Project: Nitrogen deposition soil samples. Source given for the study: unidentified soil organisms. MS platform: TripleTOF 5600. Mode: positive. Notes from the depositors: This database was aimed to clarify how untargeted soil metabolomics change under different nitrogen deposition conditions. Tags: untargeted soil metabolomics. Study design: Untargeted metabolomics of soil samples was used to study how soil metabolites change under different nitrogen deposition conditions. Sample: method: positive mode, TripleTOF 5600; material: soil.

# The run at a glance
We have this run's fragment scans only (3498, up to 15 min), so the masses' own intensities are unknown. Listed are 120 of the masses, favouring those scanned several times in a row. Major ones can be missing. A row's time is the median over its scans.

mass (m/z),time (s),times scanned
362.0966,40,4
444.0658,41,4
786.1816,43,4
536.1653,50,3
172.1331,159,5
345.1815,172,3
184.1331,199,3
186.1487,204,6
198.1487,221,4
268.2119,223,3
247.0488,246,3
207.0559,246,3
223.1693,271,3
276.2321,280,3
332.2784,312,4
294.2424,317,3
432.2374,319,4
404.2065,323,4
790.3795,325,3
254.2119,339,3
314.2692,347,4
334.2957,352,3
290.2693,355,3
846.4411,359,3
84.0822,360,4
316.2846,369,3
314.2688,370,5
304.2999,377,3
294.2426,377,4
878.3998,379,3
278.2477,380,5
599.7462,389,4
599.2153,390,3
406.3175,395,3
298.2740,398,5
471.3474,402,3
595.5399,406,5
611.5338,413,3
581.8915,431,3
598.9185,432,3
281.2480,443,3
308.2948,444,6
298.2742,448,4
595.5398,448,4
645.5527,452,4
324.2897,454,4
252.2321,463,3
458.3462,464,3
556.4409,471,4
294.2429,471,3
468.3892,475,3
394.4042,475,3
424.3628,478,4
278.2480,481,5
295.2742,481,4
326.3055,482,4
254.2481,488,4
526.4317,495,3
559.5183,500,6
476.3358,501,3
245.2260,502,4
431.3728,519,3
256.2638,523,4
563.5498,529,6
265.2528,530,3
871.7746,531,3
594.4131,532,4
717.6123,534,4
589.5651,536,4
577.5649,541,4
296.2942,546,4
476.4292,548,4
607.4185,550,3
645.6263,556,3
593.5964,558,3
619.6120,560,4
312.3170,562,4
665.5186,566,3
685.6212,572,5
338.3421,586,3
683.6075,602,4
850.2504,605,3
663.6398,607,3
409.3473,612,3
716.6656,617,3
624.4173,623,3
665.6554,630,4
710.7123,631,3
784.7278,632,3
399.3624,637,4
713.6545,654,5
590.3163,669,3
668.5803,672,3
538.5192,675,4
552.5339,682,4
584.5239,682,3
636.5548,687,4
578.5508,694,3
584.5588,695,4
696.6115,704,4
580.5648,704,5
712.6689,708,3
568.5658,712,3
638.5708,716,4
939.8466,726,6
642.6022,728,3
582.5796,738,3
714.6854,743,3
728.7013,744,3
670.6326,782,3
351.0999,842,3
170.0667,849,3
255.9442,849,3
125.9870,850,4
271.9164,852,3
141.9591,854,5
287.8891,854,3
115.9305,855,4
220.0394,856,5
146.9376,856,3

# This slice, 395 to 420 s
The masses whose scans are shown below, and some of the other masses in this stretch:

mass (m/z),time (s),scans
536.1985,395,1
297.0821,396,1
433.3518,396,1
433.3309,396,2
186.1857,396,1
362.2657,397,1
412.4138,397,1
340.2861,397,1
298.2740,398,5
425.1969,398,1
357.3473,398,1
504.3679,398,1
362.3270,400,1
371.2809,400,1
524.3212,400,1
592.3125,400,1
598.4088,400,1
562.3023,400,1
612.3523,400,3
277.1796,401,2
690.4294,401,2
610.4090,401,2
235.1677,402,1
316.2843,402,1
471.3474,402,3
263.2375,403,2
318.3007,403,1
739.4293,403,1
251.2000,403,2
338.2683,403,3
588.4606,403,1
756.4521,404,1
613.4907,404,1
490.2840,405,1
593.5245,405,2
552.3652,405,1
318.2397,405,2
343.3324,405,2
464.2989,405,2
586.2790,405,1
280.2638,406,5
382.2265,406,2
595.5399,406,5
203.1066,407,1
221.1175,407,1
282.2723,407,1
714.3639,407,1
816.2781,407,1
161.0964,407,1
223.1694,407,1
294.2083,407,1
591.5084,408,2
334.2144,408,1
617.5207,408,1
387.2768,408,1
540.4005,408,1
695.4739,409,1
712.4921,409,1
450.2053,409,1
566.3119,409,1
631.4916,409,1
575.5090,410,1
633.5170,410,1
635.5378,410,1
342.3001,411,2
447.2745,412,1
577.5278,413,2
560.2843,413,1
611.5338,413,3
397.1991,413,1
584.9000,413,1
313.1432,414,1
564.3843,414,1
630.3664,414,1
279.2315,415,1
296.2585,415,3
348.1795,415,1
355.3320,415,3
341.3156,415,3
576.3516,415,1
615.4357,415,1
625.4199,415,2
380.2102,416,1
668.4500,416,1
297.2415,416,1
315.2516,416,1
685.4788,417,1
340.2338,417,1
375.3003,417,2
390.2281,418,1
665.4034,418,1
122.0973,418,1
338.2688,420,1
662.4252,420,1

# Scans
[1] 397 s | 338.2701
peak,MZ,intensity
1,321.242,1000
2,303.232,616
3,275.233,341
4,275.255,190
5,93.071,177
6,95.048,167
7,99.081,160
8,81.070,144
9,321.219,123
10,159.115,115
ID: The ion is C20H36NO3+. A better scan would help confirm this. Confidence 0.93.
Assigned peaks: 81.070 C6H9+; 93.071 C7H9+; 95.048 C6H7O+; 99.081 C6H11O+; 159.115 C12H15+; 303.232 C20H31O2+ (loss of H2O + NH3); 321.242 C20H33O3+ (loss of NH3)

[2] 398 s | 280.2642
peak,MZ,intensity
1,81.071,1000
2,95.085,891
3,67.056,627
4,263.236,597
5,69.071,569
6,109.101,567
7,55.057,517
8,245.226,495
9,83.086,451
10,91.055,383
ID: A weak lead: FA 18:2 amide, C18H33NO, [M+H]+. Confidence 0.66.
Assigned peaks: 69.071 C5H9+; 81.071 C6H9+; 83.086 C6H11+; 91.055 C7H7+; 95.085 C7H11+; 109.101 C8H13+; 245.226 C18H29+ (loss of H2O + NH3); 263.236 C18H31O+ (loss of NH3)

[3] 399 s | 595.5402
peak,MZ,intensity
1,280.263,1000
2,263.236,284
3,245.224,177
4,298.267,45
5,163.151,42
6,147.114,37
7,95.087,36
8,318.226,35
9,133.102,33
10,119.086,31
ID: Ion formula probably C36H71N2O4+. Confidence 0.65.
Assigned peaks: 245.224 C13H29N2O2+; 263.236 C18H31O+; 280.263 C18H34NO+

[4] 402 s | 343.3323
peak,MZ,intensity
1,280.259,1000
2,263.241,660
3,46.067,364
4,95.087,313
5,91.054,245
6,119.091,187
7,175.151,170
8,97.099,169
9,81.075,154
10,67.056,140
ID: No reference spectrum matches. No confident formula. Fragments with one fitting formula: 95.087 C7H11+.

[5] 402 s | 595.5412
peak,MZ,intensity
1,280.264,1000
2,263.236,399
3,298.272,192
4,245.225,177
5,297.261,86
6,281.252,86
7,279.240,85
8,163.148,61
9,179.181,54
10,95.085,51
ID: Ion formula probably C36H71N2O4+. Confidence 0.65.
Assigned peaks: 95.085 C7H11+; 163.148 C12H19+; 179.181 C13H23+; 245.225 C18H29+; 263.236 C18H31O+; 279.240 C17H31N2O+; 280.264 C18H34NO+; 298.272 C18H36NO2+

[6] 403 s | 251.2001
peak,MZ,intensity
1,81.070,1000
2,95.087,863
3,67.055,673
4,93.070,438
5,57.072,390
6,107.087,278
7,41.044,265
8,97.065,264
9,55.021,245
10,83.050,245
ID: The ion is C16H27O2+. Confidence 1.00.
Assigned peaks: 67.055 C5H7+; 81.070 C6H9+; 83.050 C5H7O+; 93.070 C7H9+; 95.087 C7H11+; 97.065 C6H9O+; 107.087 C8H11+

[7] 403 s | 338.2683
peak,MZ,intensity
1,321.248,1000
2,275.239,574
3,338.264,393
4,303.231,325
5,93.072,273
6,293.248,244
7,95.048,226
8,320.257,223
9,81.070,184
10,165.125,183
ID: The ion is C20H36NO3+. A better scan would help confirm this. Confidence 0.98.
Assigned peaks: 81.070 C6H9+; 95.048 C6H7O+; 275.239 C19H31O+ (loss of CH5NO2); 293.248 C19H33O2+ (loss of CH3NO); 303.231 C20H31O2+ (loss of H2O + NH3); 320.257 C20H34NO2+ (loss of H2O)

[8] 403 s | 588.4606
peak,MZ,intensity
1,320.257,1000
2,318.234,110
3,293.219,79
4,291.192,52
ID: Ion formula probably C34H63NNaO5+. Another ion of the same compound would help confirm this. Confidence 0.82.
Assigned peaks: 291.192 C16H28NaO3+

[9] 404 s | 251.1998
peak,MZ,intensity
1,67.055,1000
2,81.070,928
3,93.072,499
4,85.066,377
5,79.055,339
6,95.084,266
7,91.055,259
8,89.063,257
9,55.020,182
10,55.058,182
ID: Likely formula C16H26O2 ([M+H]+, ion C16H27O2+). Confidence 0.89.
Assigned peaks: 67.055 C5H7+; 79.055 C6H7+; 81.070 C6H9+; 85.066 C5H9O+; 91.055 C7H7+

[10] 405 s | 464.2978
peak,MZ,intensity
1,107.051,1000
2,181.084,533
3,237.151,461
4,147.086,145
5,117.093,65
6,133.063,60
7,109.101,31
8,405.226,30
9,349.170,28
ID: The ion is C26H42NO6+. A better scan would help confirm this. Much of the strong signal is not assigned to this ion.

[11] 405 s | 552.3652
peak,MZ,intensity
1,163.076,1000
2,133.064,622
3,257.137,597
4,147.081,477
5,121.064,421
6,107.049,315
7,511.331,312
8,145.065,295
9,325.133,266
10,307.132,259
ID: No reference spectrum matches. Candidate ion formulas, none certain: C34H50NO5+ 0.09.

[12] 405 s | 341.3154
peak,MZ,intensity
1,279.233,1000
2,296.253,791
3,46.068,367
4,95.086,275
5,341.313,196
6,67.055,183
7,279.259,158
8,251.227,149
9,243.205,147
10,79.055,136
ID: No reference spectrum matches. No confident formula. Fragments with one fitting formula: 95.086 C7H11+, 79.055 C6H7+, 67.055 C5H7+.

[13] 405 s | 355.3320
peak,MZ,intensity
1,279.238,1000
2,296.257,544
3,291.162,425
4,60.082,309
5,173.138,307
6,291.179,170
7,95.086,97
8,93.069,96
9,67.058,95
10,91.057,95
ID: Ion formula probably C21H43N2O2+. Much of the strong signal is not assigned to this ion.

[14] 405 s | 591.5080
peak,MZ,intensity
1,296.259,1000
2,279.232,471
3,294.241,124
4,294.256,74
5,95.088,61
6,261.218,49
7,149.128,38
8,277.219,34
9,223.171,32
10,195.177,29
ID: Ion formula probably C36H67N2O4+. Another ion of the same compound would help confirm this. Confidence 0.83.
Assigned peaks: 261.218 C13H29N2O3+; 279.232 C18H31O2+; 294.241 C18H32NO2+; 296.259 C18H34NO2+

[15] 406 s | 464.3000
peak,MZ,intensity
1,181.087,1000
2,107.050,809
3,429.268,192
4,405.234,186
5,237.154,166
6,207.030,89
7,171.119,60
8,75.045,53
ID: The ion is C26H42NO6+. Confidence 0.99.
Assigned peaks: 75.045 C3H7O2+; 107.050 C7H7O+; 181.087 C10H13O3+; 207.030 C10H7O5+

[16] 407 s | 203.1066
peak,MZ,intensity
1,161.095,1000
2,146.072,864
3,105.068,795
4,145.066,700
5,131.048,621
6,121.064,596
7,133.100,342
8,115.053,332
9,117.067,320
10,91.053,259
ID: The ion is C13H15O2+. Confidence 1.00.
Assigned peaks: 91.053 C7H7+; 115.053 C9H7+ (loss of C4H8O2); 121.064 C8H9O+ (loss of C5H6O); 133.100 C10H13+ (loss of C3H2O2); 145.066 C10H9O+ (loss of C3H6O); 161.095 C11H13O+ (loss of C2H2O)

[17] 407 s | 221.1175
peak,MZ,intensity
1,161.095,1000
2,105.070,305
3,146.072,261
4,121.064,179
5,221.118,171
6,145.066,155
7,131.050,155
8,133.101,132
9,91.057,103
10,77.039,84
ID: The ion is C13H17O3+. Confidence 1.00.
Assigned peaks: 77.039 C6H5+; 105.070 C8H9+; 121.064 C8H9O+; 131.050 C9H7O+ (loss of C4H10O2); 133.101 C10H13+ (loss of C3H4O3); 161.095 C11H13O+ (loss of C2H4O2); 221.118 C13H17O3+ (precursor)

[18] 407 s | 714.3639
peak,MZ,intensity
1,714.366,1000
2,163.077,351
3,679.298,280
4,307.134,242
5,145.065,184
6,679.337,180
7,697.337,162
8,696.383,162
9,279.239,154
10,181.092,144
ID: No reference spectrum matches. No confident formula. Neutral losses: NH3 to 697.337.

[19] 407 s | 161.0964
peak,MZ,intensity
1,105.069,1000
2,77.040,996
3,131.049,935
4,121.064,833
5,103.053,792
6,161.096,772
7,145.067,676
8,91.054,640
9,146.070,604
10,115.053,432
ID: The ion is C11H13O+. Confidence 1.00.
Assigned peaks: 77.040 C6H5+ (loss of C5H8O); 91.054 C7H7+ (loss of C4H6O); 103.053 C8H7+ (loss of C3H6O); 105.069 C8H9+ (loss of C3H4O); 115.053 C9H7+ (loss of C2H6O); 121.064 C8H9O+ (loss of C3H4); 131.049 C9H7O+ (loss of C2H6); 161.096 C11H13O+ (precursor)

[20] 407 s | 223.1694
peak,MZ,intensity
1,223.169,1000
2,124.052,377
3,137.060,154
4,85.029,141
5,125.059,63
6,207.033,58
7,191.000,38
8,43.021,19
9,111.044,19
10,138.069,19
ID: Likely formula C14H22O2 ([M+H]+, ion C14H23O2+). Confidence 0.99.
Assigned peaks: 85.029 C4H5O2+; 111.044 C6H7O2+; 125.059 C7H9O2+ (loss of C7H14); 137.060 C8H9O2+ (loss of C6H14); 223.169 C14H23O2+ (precursor)

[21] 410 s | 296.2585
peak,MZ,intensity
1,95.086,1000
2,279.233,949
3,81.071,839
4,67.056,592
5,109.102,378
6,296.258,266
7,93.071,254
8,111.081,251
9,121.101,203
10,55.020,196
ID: The ion is C18H34NO2+. Confidence 0.99.
Assigned peaks: 81.071 C6H9+; 93.071 C7H9+; 95.086 C7H11+; 109.102 C8H13+; 111.081 C7H11O+; 121.101 C9H13+; 279.233 C18H31O2+ (loss of NH3); 296.258 C18H34NO2+ (precursor)

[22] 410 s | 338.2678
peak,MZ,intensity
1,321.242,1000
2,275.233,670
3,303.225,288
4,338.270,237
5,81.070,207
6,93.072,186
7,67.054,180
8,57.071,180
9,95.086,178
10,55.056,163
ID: Likely formula C20H32O3 ([M+NH4]+, ion C20H36NO3+). Confidence 0.81.
Assigned peaks: 57.071 C4H9+; 67.054 C5H7+; 81.070 C6H9+; 95.086 C7H11+; 321.242 C20H33O3+ (loss of NH3); 338.270 C20H36NO3+ (precursor)
Structure candidates for C20H32O3 [M+NH4]+, most likely first: 41% CC1=CC(=O)CC2C1(C)CCC(C)C2(C)CCC(C)CC(=O)O; 59% something else

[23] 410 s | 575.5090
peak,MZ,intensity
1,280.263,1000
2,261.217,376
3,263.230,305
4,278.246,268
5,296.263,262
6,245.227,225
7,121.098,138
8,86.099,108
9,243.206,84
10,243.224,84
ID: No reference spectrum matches. No confident formula.

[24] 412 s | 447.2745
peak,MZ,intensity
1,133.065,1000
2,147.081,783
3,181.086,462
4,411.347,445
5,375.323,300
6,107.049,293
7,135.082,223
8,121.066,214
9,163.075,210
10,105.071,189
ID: Ion formula probably C26H39O6+. Confidence 0.82.
Assigned peaks: 107.049 C7H7O+; 121.066 C8H9O+; 133.065 C9H9O+; 135.082 C9H11O+; 147.081 C10H11O+; 163.075 C10H11O2+; 181.086 C10H13O3+

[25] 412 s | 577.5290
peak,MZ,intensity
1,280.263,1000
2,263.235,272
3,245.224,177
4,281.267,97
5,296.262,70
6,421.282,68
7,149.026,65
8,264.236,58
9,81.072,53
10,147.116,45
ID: Ion formula probably C36H69N2O3+. Confidence 0.65.
Assigned peaks: 147.116 C11H15+; 280.263 C18H34NO+

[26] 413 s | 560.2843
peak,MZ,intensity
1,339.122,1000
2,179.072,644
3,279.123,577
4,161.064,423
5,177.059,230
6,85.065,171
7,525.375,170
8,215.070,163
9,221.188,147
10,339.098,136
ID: Ion formula probably C30H42NO9+. Confidence 0.60.
Assigned peaks: 85.065 C5H9O+; 215.070 C13H11O3+; 279.123 C15H19O5+; 339.122 C20H19O5+

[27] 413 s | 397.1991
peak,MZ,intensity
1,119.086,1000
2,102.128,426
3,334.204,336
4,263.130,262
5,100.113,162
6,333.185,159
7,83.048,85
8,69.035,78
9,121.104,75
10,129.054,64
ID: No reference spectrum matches. No confident formula. Neutral losses: CH2O2 + H2O to 333.185. Fragments with one fitting formula: 119.086 C9H11+, 102.128 C6H16N+, 100.113 C6H14N+.

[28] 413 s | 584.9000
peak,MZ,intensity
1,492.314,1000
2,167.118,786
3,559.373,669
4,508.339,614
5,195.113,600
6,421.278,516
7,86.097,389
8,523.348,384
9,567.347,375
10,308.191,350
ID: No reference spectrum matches. No confident formula. Fragments with one fitting formula: 86.097 C5H12N+.

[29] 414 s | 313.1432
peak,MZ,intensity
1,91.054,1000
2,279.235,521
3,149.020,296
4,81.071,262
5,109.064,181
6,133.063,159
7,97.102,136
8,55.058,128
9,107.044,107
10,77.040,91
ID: Likely formula C19H20O4 ([M+H]+, ion C19H21O4+). Confidence 0.89.
Assigned peaks: 77.040 C6H5+; 81.071 C6H9+; 91.054 C7H7+; 97.102 C7H13+; 109.064 C7H9O+

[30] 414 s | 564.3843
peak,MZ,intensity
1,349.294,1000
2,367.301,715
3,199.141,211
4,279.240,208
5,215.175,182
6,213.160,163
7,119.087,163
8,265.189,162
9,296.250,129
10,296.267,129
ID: Ion formula probably C32H54NO7+. A better scan would help confirm this. Confidence 0.76.
Assigned peaks: 349.294 C19H41O5+; 367.301 C26H39O+

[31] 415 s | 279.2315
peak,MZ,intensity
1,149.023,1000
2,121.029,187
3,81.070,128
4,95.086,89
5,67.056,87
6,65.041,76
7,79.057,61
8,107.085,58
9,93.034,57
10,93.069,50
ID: The ion is C18H31O2+. Much of the strong signal is not assigned to this ion.

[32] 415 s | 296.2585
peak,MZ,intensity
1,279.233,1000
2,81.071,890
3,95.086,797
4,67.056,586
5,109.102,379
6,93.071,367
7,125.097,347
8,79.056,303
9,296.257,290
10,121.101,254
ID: The ion is C18H34NO2+. Confidence 0.98.
Assigned peaks: 81.071 C6H9+; 93.071 C7H9+; 95.086 C7H11+; 109.102 C8H13+; 121.101 C9H13+; 125.097 C8H13O+; 279.233 C18H31O2+ (loss of NH3); 296.257 C18H34NO2+ (precursor)

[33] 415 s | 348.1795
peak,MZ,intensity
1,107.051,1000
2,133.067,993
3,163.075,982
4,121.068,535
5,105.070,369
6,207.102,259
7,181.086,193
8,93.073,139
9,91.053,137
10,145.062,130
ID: The ion is C19H26NO5+. A better scan would help confirm this. Much of the strong signal is not assigned to this ion.

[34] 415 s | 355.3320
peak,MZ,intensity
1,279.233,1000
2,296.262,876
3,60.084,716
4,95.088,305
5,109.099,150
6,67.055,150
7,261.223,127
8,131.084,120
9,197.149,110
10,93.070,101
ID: Ion formula probably C21H43N2O2+. Much of the strong signal is not assigned to this ion.

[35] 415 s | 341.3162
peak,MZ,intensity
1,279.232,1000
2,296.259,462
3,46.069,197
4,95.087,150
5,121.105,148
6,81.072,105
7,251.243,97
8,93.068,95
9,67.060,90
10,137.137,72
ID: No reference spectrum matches. No confident formula. Neutral losses: C2H7N to 296.259. Fragments with one fitting formula: 95.087 C7H11+.

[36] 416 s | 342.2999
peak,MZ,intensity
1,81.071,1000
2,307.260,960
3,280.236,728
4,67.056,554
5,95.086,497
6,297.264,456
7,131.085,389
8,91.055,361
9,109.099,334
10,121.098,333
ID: The ion is C20H40NO3+. Confidence 1.00.
Assigned peaks: 81.071 C6H9+; 91.055 C7H7+; 95.086 C7H11+; 131.085 C10H11+

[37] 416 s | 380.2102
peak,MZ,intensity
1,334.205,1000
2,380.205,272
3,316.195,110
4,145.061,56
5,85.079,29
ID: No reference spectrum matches. No confident formula. Neutral losses: CH2O2 to 334.205, CH2O2 + H2O to 316.195.

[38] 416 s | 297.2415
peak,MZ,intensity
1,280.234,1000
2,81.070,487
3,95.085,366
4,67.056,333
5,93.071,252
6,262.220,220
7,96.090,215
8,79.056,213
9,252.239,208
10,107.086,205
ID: The ion is C18H33O3+. Much of the strong signal is not assigned to this ion.

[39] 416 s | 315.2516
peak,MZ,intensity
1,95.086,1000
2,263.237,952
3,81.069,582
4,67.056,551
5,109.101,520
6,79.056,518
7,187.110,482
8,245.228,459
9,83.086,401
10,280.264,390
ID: Ion formula probably C18H35O4+.

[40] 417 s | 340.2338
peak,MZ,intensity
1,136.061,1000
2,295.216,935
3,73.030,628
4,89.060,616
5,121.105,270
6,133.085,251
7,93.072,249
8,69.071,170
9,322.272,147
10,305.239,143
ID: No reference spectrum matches. No confident formula. Fragments with one fitting formula: 89.060 C4H9O2+, 69.071 C5H9+.

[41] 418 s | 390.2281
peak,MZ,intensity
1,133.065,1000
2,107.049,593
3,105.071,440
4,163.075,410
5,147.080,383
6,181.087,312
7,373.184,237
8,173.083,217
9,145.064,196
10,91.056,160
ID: The ion is C22H32NO5+. Confidence 0.99.
Assigned peaks: 91.056 C7H7+; 105.071 C8H9+; 107.049 C7H7O+; 133.065 C9H9O+; 145.064 C10H9O+; 147.080 C10H11O+; 163.075 C10H11O2+; 181.087 C10H13O3+

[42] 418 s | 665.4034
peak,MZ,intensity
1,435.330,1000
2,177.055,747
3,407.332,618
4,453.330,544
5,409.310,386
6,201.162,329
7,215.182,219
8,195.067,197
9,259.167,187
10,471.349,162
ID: Likely formula C40H56O8 ([M+H]+, ion C40H57O8+). Confidence 0.94. Likely class: Prenol lipids.
Assigned peaks: 177.055 C10H9O3+; 201.162 C15H21+; 259.167 C17H23O2+; 407.332 C29H43O+; 409.310 C28H41O2+; 435.330 C23H47O7+; 471.349 C30H47O4+
Structure candidates for C40H56O8 [M+H]+, most likely first: 8% 3-O-trans-Feruloyleuscaphic acid, COc1cc(C=CC(=O)OC2C(O)CC3(C)C(CCC4(C)C3CC=C3C5C(C(=O)O)(CCC(C)C5(C)O)CCC34C)C2(C)C)ccc1O; 4% COc1cc(C=CC(=O)OCC2(C)C(O)CCC3(C)C2CCC2(C)C3CC=C3C4C(C(=O)O)(CCC(C)C4(C)O)CCC32C)ccc1O; 88% something else

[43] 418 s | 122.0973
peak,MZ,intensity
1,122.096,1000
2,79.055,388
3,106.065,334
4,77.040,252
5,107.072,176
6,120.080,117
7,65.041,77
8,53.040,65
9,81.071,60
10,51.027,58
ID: Likely formula C8H11N ([M+H]+, ion C8H12N+). Confidence 0.99.
Assigned peaks: 53.040 C4H5+ (loss of C4H7N); 77.040 C6H5+ (loss of C2H7N); 79.055 C6H7+ (loss of C2H5N); 81.071 C6H9+ (loss of C2H3N); 106.065 C7H8N+ (loss of CH4); 122.096 C8H12N+ (precursor)
Structure candidates for C8H11N [M+H]+, most likely first: 15% 2,4,6-Trimethylpyridine, Cc1cc(C)nc(C)c1; 6% 2,3,6-trimethylpyridine, Cc1ccc(C)c(C)n1; 4% 2,3,5-Trimethylpyridine, Cc1cnc(C)c(C)c1; 75% something else

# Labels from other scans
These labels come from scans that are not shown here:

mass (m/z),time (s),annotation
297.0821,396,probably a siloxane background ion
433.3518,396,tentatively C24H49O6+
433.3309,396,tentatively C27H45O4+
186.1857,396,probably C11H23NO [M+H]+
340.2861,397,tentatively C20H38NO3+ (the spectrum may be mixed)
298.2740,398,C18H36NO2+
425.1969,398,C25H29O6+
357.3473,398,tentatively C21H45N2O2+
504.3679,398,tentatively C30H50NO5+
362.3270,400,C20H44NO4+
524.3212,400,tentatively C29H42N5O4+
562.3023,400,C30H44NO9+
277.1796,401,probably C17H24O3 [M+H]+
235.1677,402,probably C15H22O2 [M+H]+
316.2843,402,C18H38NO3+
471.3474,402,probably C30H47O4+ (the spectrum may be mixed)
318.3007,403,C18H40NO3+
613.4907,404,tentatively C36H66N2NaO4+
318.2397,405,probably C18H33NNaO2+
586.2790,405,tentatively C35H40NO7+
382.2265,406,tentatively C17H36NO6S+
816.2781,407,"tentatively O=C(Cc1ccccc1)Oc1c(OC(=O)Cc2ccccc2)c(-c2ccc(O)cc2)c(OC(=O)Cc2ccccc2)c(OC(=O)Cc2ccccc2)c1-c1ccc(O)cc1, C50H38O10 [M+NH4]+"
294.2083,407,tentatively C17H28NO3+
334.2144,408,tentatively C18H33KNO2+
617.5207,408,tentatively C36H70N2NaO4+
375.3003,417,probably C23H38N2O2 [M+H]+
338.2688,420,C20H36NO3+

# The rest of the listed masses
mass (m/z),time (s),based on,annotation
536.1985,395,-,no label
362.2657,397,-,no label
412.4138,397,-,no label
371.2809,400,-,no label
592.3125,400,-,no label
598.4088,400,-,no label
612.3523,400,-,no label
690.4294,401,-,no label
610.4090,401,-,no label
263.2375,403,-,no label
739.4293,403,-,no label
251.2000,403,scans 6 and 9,probably C16H26O2 [M+H]+
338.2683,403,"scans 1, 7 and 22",probably C20H32O3 [M+NH4]+
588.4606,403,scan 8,tentatively C34H63NNaO5+
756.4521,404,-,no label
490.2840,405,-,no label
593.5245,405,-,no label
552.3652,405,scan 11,no label
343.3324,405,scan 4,no label
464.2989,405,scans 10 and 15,probably C26H42NO6+ (the spectrum may be mixed)
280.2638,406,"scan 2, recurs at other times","tentatively FA 18:2 amide, C18H33NO [M+H]+ (perhaps background, or a peak's tail)"
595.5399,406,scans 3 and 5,tentatively C36H71N2O4+
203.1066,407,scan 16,C13H15O2+
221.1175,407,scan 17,C13H17O3+
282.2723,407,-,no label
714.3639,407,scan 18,no label
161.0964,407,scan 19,C11H13O+
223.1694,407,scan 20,probably C14H22O2 [M+H]+
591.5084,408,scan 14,tentatively C36H67N2O4+
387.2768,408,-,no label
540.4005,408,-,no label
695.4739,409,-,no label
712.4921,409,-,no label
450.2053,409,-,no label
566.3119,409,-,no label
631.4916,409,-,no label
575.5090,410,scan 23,no label
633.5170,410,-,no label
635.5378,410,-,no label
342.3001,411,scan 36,C20H40NO3+
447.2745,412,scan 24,tentatively C26H39O6+
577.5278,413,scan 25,tentatively C36H69N2O3+
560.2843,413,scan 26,tentatively C30H42NO9+
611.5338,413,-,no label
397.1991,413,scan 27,no label
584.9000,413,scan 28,no label
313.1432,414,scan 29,probably C19H20O4 [M+H]+
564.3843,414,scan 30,tentatively C32H54NO7+
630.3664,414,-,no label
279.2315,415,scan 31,probably C18H31O2+ (the spectrum may be mixed)
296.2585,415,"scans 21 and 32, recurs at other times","C18H34NO2+ (perhaps background, or a peak's tail)"
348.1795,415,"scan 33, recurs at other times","probably C19H26NO5+ (the spectrum may be mixed) (perhaps background, or a peak's tail)"
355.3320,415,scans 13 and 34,tentatively C21H43N2O2+ (the spectrum may be mixed)
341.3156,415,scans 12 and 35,no label
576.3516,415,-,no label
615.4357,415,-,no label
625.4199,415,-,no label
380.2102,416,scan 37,no label
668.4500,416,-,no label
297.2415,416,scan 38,probably C18H33O3+ (the spectrum may be mixed)
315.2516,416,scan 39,tentatively C18H35O4+
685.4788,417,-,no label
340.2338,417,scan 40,no label
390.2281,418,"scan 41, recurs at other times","C22H32NO5+ (perhaps background, or a peak's tail)"
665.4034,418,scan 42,probably C40H56O8 [M+H]+
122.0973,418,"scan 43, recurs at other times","probably C8H11N [M+H]+ (perhaps background, or a peak's tail)"
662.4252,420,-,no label